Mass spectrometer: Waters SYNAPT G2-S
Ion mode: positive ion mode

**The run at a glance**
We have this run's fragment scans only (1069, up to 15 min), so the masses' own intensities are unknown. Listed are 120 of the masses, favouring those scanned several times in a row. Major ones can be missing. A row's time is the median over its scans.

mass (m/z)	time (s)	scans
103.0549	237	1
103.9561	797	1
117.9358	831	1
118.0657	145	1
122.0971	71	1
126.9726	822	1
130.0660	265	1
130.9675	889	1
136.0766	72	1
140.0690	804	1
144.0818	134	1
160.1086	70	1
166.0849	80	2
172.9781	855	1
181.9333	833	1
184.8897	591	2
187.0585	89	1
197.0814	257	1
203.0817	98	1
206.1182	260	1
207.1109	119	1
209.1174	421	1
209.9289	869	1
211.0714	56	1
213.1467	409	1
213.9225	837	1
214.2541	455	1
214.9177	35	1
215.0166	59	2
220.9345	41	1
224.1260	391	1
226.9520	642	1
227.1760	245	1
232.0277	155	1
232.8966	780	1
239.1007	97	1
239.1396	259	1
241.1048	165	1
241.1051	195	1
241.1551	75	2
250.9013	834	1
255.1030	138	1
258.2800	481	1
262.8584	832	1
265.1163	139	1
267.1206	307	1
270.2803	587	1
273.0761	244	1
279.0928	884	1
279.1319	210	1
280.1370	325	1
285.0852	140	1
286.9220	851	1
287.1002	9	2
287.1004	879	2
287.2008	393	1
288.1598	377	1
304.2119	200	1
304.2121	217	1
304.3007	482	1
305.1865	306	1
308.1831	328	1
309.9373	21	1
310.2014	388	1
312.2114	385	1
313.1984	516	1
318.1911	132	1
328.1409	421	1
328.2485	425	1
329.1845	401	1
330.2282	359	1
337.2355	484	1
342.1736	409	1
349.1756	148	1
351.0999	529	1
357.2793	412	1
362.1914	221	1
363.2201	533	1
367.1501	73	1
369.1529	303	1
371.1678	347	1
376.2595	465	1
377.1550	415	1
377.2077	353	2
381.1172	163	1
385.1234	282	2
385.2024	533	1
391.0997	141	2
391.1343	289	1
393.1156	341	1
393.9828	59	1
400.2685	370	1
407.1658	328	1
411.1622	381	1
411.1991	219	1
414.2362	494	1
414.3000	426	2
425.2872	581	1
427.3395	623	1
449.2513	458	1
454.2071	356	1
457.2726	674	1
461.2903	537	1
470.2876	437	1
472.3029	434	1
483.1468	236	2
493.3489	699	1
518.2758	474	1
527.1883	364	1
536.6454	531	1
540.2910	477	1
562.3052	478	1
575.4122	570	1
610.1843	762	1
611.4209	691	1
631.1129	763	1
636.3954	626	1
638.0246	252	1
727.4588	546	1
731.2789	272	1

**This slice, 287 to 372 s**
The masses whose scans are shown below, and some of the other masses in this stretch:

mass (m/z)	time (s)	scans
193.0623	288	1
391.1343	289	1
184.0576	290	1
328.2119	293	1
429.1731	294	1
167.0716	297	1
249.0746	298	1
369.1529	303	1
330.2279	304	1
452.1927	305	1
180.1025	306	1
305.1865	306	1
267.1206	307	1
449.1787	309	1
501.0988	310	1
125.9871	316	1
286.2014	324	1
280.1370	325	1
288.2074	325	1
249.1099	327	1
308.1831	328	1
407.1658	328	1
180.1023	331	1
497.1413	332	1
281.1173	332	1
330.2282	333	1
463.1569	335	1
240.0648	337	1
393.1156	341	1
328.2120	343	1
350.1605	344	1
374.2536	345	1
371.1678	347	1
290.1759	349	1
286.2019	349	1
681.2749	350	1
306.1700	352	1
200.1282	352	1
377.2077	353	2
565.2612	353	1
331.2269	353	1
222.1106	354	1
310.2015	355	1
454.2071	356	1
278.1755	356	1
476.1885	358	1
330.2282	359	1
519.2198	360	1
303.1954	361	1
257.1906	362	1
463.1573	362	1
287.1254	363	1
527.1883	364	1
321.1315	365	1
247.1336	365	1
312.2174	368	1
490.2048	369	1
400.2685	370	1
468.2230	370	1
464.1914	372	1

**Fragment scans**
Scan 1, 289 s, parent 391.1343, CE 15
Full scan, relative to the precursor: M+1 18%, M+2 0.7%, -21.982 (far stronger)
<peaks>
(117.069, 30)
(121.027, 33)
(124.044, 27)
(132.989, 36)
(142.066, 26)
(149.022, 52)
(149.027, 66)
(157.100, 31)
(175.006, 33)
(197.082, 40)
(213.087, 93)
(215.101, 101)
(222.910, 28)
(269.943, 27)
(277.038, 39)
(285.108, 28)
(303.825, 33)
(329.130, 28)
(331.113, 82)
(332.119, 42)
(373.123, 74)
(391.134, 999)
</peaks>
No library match. Formula: undetermined. Neutral losses: H2O to 373.123, C2H4O2 to 331.113, C6H8O6 to 215.101. Fragments with one fitting formula: 142.066 C10H8N+.

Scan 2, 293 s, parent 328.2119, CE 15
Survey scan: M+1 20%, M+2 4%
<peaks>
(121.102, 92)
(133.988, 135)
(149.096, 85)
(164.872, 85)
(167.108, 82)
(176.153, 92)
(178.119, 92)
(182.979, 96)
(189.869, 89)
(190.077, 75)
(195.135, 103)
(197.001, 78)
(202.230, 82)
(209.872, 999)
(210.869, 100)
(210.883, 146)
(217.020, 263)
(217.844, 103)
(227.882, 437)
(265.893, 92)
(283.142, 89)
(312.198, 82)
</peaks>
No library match. Formula: undetermined. Fragments with one fitting formula: 121.102 C9H13+.

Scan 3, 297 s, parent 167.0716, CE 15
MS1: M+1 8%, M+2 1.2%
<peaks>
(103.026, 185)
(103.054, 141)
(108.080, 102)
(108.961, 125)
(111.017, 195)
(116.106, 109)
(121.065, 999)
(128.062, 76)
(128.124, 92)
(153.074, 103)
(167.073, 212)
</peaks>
Likely formula C9H10O3 ([M+H]+, ion C9H11O3+). This scan alone may not settle the call. (p = 0.88).
Structure candidates for C9H10O3 [M+H]+, most likely first: 3-Methoxyphenylacetic acid, COc1cccc(CC(=O)O)c1: 0.05; 2-(4-hydroxyphenyl)propionic acid, CC(C(=O)O)c1ccc(O)cc1: 0.05; something else: 0.90
Annotated peaks: 103.054 C8H7+ (CH2O2 + H2O lost); 121.065 C8H9O+ (CH2O2 lost)

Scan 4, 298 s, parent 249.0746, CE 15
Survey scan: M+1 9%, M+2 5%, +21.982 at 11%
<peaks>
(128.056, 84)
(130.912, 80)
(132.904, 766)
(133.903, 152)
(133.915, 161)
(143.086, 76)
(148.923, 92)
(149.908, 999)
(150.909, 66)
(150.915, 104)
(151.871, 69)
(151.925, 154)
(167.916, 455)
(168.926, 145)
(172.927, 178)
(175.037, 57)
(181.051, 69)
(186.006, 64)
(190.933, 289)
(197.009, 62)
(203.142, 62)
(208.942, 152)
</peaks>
Tentative composition C13H13O5+. Possibly formed in the source. Some main peaks are unassigned, so the spectrum may be mixed.

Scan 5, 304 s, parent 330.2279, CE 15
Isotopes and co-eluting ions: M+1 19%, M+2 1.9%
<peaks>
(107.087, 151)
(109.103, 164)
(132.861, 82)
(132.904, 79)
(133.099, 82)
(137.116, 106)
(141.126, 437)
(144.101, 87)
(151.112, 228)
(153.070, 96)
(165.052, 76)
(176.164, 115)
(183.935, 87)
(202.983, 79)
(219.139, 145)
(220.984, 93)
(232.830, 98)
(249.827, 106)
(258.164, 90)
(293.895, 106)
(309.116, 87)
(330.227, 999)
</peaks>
Tentative composition C17H32NO5+. This scan alone may not settle the call.

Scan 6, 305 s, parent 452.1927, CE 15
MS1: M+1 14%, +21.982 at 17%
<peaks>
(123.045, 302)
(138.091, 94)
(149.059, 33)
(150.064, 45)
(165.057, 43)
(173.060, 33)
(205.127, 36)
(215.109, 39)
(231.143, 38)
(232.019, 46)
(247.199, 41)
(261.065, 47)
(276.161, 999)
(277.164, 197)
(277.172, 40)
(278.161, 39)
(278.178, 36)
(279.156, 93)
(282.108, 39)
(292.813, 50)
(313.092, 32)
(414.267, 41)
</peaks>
Likely formula C22H29NO9 ([M+H]+, ion C22H30NO9+). (p = 0.87). Likely class: Organooxygen compounds. This scan alone may not settle the call.
Annotated peaks: 123.045 C7H7O2+; 138.091 C8H12NO+; 276.161 C16H22NO3+

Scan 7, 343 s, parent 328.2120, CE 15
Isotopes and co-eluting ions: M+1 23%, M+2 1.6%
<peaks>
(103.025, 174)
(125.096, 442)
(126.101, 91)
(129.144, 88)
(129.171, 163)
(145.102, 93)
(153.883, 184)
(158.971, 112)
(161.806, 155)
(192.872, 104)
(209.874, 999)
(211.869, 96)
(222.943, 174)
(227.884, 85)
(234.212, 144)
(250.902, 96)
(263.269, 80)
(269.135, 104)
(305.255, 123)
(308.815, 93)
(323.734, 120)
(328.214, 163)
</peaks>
Tentative composition C17H30NO5+. This ion alone may not settle the call. Some main peaks are unassigned, so the spectrum may be mixed.

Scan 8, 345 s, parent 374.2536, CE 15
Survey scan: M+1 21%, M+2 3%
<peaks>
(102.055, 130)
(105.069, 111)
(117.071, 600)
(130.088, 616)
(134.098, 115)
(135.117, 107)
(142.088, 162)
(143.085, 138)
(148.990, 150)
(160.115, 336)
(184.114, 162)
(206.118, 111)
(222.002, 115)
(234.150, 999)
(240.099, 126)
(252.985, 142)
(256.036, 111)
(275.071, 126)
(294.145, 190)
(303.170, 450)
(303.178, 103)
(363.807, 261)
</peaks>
Tentative composition C19H36NO6+. This scan alone may not settle the call. Some main peaks are unassigned, so the spectrum may be mixed.

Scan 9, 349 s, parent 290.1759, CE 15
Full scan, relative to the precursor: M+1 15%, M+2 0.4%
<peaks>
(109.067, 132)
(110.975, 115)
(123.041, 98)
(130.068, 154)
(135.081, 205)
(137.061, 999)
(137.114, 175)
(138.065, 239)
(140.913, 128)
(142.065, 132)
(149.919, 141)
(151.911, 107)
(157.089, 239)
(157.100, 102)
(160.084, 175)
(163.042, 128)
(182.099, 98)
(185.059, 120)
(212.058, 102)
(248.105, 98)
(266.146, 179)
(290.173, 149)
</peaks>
Tentative composition C17H24NO3+. Some main peaks are unassigned, so the spectrum may be mixed.

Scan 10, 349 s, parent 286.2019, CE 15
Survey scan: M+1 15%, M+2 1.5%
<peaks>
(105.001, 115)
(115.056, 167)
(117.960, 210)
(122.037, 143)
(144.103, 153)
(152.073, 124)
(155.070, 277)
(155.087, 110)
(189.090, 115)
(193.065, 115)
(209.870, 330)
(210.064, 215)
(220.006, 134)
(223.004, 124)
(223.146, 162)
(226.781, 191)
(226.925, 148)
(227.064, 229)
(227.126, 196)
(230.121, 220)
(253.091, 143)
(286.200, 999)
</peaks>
Tentative composition C15H28NO4+. This scan alone may not settle the call. Some main peaks are unassigned, so the spectrum may be mixed.

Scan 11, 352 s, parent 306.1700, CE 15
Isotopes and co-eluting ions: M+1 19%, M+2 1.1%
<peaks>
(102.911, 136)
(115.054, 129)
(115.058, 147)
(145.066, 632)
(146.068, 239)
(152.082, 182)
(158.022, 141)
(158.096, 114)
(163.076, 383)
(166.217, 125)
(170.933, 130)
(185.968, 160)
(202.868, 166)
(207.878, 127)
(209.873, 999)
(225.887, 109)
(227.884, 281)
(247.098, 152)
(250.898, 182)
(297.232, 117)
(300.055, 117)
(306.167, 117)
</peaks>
Tentative composition C17H24NO4+. Some main peaks are unassigned, so the spectrum may be mixed.

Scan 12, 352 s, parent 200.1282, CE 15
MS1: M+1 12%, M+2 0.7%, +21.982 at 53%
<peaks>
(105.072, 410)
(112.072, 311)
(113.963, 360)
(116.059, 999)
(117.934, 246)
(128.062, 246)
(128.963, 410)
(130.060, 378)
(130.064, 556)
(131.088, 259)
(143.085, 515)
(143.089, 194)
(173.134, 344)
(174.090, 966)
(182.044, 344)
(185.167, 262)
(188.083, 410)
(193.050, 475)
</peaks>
Tentative composition C10H18NO3+. This scan alone may not settle the call. Some main peaks are unassigned, so the spectrum may be mixed.

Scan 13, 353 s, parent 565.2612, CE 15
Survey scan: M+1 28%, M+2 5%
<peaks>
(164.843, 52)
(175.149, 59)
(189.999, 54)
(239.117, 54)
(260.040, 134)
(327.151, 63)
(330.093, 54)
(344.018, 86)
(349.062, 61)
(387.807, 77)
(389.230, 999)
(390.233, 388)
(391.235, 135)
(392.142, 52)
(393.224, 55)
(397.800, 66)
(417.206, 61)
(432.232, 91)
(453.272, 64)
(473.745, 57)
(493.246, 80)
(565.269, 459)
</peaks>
Tentative composition C27H42NaO11+. (p = 0.60).
Annotated peaks: 175.149 C13H19+; 389.230 C21H34NaO5+; 393.224 C20H34NaO6+; 493.246 C26H37O9+; 565.269 precursor

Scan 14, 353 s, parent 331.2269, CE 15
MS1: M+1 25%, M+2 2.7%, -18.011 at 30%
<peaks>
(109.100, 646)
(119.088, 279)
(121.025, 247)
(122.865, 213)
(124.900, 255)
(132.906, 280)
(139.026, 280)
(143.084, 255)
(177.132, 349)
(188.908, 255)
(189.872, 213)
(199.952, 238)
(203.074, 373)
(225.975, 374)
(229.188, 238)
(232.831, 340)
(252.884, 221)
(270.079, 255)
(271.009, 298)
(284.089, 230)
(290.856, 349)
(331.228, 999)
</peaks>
Composition C21H31O3+; not identified further. This scan alone may not settle the call. Some main peaks are unassigned, so the spectrum may be mixed.

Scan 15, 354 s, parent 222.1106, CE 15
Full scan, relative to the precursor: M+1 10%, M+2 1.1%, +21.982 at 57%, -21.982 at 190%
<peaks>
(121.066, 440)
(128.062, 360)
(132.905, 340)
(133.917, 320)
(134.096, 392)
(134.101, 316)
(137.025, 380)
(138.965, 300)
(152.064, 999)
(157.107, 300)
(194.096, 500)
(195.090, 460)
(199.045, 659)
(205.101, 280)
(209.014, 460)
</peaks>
Tentative composition C10H17NNaO3+. This ion alone may not settle the call. Some main peaks are unassigned, so the spectrum may be mixed.

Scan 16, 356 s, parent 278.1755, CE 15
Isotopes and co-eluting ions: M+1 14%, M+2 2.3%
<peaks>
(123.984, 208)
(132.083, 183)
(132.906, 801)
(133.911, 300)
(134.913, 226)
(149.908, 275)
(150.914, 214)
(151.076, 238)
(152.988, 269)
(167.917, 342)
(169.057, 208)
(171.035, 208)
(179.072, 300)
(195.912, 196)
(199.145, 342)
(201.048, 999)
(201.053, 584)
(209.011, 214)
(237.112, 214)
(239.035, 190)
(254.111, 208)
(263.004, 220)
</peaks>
Tentative composition C16H24NO3+. This scan alone may not settle the call. Some main peaks are unassigned, so the spectrum may be mixed.

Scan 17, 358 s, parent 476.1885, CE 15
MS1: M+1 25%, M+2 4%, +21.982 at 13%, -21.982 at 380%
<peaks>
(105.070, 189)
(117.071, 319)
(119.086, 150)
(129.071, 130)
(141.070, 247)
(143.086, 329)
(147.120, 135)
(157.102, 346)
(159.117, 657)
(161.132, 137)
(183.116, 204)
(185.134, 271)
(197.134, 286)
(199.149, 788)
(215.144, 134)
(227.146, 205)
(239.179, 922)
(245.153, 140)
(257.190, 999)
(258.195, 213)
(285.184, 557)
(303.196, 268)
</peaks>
Likely formula C22H31NO9 ([M+Na]+, ion C22H31NNaO9+). This ion alone may not settle the call. (p = 0.85).
Annotated peaks: 105.070 C8H9+; 117.071 C9H9+; 119.086 C9H11+; 129.071 C10H9+; 141.070 C11H9+; 143.086 C11H11+; 157.102 C12H13+; 159.117 C12H15+; 161.132 C12H17+; 183.116 C14H15+; 185.134 C14H17+; 197.134 C15H17+; 199.149 C15H19+; 215.144 C15H19O+; 303.196 C19H27O3+

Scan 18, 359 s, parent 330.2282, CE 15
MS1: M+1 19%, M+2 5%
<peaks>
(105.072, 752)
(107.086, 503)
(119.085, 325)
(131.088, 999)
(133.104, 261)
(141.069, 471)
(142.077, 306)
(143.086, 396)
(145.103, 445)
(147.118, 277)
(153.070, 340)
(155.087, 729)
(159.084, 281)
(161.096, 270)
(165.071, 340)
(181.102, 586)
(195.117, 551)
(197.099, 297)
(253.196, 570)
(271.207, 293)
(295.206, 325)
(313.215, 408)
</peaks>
Tentative composition C17H32NO5+. Some main peaks are unassigned, so the spectrum may be mixed.

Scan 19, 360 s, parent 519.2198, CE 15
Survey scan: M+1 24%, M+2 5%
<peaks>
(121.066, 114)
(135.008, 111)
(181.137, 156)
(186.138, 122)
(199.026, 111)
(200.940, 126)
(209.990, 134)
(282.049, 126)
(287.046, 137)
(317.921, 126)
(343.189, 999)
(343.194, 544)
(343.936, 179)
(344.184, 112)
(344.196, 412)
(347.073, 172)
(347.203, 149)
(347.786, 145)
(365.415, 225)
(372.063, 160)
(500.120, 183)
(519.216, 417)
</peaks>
Tentative composition C25H36NaO10+. (p = 0.59).
Annotated peaks: 121.066 C8H9O+; 343.189 C19H28NaO4+; 343.194 C14H31O9+; 347.073 C15H16NaO8+; 519.216 precursor

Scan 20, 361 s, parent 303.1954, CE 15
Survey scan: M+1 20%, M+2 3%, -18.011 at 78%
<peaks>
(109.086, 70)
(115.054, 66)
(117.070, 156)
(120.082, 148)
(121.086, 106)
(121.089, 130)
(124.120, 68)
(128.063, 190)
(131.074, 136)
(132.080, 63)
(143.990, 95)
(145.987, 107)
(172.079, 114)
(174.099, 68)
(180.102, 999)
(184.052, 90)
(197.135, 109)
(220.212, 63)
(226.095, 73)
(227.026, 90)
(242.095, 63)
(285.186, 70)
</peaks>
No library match. Formula: undetermined. Fragments with one fitting formula: 121.086 C5H13O3+, 117.070 C9H9+, 115.054 C9H7+.

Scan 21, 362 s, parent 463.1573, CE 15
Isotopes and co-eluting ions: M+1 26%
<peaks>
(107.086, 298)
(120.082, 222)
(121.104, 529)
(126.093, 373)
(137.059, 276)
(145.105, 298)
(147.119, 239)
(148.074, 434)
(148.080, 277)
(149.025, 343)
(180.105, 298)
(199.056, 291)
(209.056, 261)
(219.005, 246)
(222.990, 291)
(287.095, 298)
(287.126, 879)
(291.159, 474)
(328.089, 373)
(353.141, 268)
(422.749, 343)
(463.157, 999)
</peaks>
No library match. Formula: undetermined. Neutral losses: C6H8O6 to 287.126. Fragments with one fitting formula: 126.093 C7H12NO+, 120.082 C8H10N+, 107.086 C8H11+.

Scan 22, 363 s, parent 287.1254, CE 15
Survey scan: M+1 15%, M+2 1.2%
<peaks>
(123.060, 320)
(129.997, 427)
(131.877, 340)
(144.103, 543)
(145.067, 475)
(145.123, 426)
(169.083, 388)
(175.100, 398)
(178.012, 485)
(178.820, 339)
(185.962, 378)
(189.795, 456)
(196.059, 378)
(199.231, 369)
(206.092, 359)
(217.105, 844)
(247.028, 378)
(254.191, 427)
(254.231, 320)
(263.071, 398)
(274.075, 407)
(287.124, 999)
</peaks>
Tentative composition C15H20NaO4+. This scan alone may not settle the call. Some main peaks are unassigned, so the spectrum may be mixed.

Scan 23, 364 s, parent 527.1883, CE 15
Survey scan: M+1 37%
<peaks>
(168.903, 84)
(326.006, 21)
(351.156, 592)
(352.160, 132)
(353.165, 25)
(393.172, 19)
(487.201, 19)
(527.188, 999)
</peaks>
Tentative composition C26H32NaO10+. This scan alone may not settle the call. (p = 0.76).
Annotated peaks: 351.156 C20H24NaO4+; 527.188 precursor

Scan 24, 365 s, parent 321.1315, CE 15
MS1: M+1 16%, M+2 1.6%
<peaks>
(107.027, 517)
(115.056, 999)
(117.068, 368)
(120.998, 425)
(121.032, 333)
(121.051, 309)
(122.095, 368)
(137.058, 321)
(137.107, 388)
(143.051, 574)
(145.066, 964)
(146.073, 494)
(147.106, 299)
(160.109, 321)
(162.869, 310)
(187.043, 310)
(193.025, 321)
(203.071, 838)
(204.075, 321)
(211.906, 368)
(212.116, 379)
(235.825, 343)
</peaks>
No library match. Formula: undetermined.

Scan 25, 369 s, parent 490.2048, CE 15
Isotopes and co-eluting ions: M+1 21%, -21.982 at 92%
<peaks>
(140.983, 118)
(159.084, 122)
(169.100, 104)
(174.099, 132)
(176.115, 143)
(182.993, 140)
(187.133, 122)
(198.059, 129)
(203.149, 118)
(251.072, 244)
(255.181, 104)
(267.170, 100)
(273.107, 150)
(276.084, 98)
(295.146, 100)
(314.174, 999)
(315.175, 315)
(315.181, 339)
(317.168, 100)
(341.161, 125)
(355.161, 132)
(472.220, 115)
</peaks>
Likely formula C23H33NO9 ([M+Na]+, ion C23H33NNaO9+). This ion alone may not settle the call. (p = 0.82).
Annotated peaks: 187.133 C10H19O3+; 198.059 C5H12NO7+; 267.170 C17H24NaO+; 276.084 C12H15NNaO5+; 314.174 C17H25NNaO3+; 315.181 C16H27O6+; 341.161 C17H25O7+

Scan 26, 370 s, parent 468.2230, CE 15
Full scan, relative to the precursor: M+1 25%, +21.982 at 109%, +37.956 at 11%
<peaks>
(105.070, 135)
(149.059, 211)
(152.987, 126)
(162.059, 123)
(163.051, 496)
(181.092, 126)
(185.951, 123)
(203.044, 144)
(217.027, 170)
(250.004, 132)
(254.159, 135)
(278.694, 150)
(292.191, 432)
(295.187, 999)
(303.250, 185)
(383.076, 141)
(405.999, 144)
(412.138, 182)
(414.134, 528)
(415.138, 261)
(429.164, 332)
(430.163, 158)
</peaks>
Appears at about the same time as scan 25, and the two masses fit one molecule, C23H33NO9, as [M+Na]+ there and [M+H]+ here. So this ion is probably C23H34NO9+.

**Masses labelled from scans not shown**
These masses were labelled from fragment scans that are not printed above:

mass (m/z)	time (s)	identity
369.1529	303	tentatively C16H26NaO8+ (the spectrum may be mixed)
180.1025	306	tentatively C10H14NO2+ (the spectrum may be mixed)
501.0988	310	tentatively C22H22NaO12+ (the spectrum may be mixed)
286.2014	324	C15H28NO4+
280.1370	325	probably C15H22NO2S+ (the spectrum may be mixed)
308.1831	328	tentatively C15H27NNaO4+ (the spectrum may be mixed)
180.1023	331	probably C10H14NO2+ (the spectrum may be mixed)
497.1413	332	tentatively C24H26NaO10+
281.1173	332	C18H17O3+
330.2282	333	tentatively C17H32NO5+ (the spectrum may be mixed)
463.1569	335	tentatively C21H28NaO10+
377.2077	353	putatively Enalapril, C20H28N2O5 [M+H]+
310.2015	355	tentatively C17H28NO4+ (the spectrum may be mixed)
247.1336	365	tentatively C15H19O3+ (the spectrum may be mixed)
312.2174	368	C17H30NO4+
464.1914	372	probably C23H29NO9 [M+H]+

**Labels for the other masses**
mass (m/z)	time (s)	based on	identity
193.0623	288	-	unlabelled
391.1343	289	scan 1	unlabelled
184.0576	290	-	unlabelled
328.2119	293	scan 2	unlabelled
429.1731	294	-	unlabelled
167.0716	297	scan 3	probably C9H10O3 [M+H]+
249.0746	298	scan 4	tentatively C13H13O5+ (the spectrum may be mixed)
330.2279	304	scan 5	tentatively C17H32NO5+
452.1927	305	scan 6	probably C22H29NO9 [M+H]+
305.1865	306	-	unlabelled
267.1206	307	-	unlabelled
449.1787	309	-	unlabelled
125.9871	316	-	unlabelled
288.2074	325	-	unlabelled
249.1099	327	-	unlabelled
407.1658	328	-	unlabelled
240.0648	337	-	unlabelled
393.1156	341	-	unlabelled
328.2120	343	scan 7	tentatively C17H30NO5+ (the spectrum may be mixed)
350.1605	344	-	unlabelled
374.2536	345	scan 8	tentatively C19H36NO6+ (the spectrum may be mixed)
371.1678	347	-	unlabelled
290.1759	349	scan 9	tentatively C17H24NO3+ (the spectrum may be mixed)
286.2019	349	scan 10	tentatively C15H28NO4+ (the spectrum may be mixed)
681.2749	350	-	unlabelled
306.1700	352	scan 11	tentatively C17H24NO4+ (the spectrum may be mixed)
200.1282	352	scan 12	tentatively C10H18NO3+ (the spectrum may be mixed)
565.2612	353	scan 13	tentatively C27H42NaO11+
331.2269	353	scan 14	probably C21H31O3+ (the spectrum may be mixed)
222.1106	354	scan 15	tentatively C10H17NNaO3+ (the spectrum may be mixed)
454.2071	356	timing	probably [M+H]+ of the molecule that gives 476.1885 (C22H31NO9)
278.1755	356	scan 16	tentatively C16H24NO3+ (the spectrum may be mixed)
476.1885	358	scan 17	probably C22H31NO9 [M+Na]+
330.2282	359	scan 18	tentatively C17H32NO5+ (the spectrum may be mixed)
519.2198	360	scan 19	tentatively C25H36NaO10+
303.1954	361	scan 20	unlabelled
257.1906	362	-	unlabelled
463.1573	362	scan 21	unlabelled
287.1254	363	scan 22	tentatively C15H20NaO4+ (the spectrum may be mixed)
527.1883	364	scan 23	tentatively C26H32NaO10+
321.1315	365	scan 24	unlabelled
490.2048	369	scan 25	probably C23H33NO9 [M+Na]+
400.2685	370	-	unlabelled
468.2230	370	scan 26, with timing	probably [M+H]+ of the molecule that gives 490.2048 (C23H33NO9)

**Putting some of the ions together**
- At 358 s, 2 masses probably come from one molecule, C22H31NO9: 476.1885 [M+Na]+ and 454.2071 [M+H]+.
- At 369 s, 2 masses probably come from one molecule, C23H33NO9: 490.2048 [M+Na]+ and 468.2230 [M+H]+.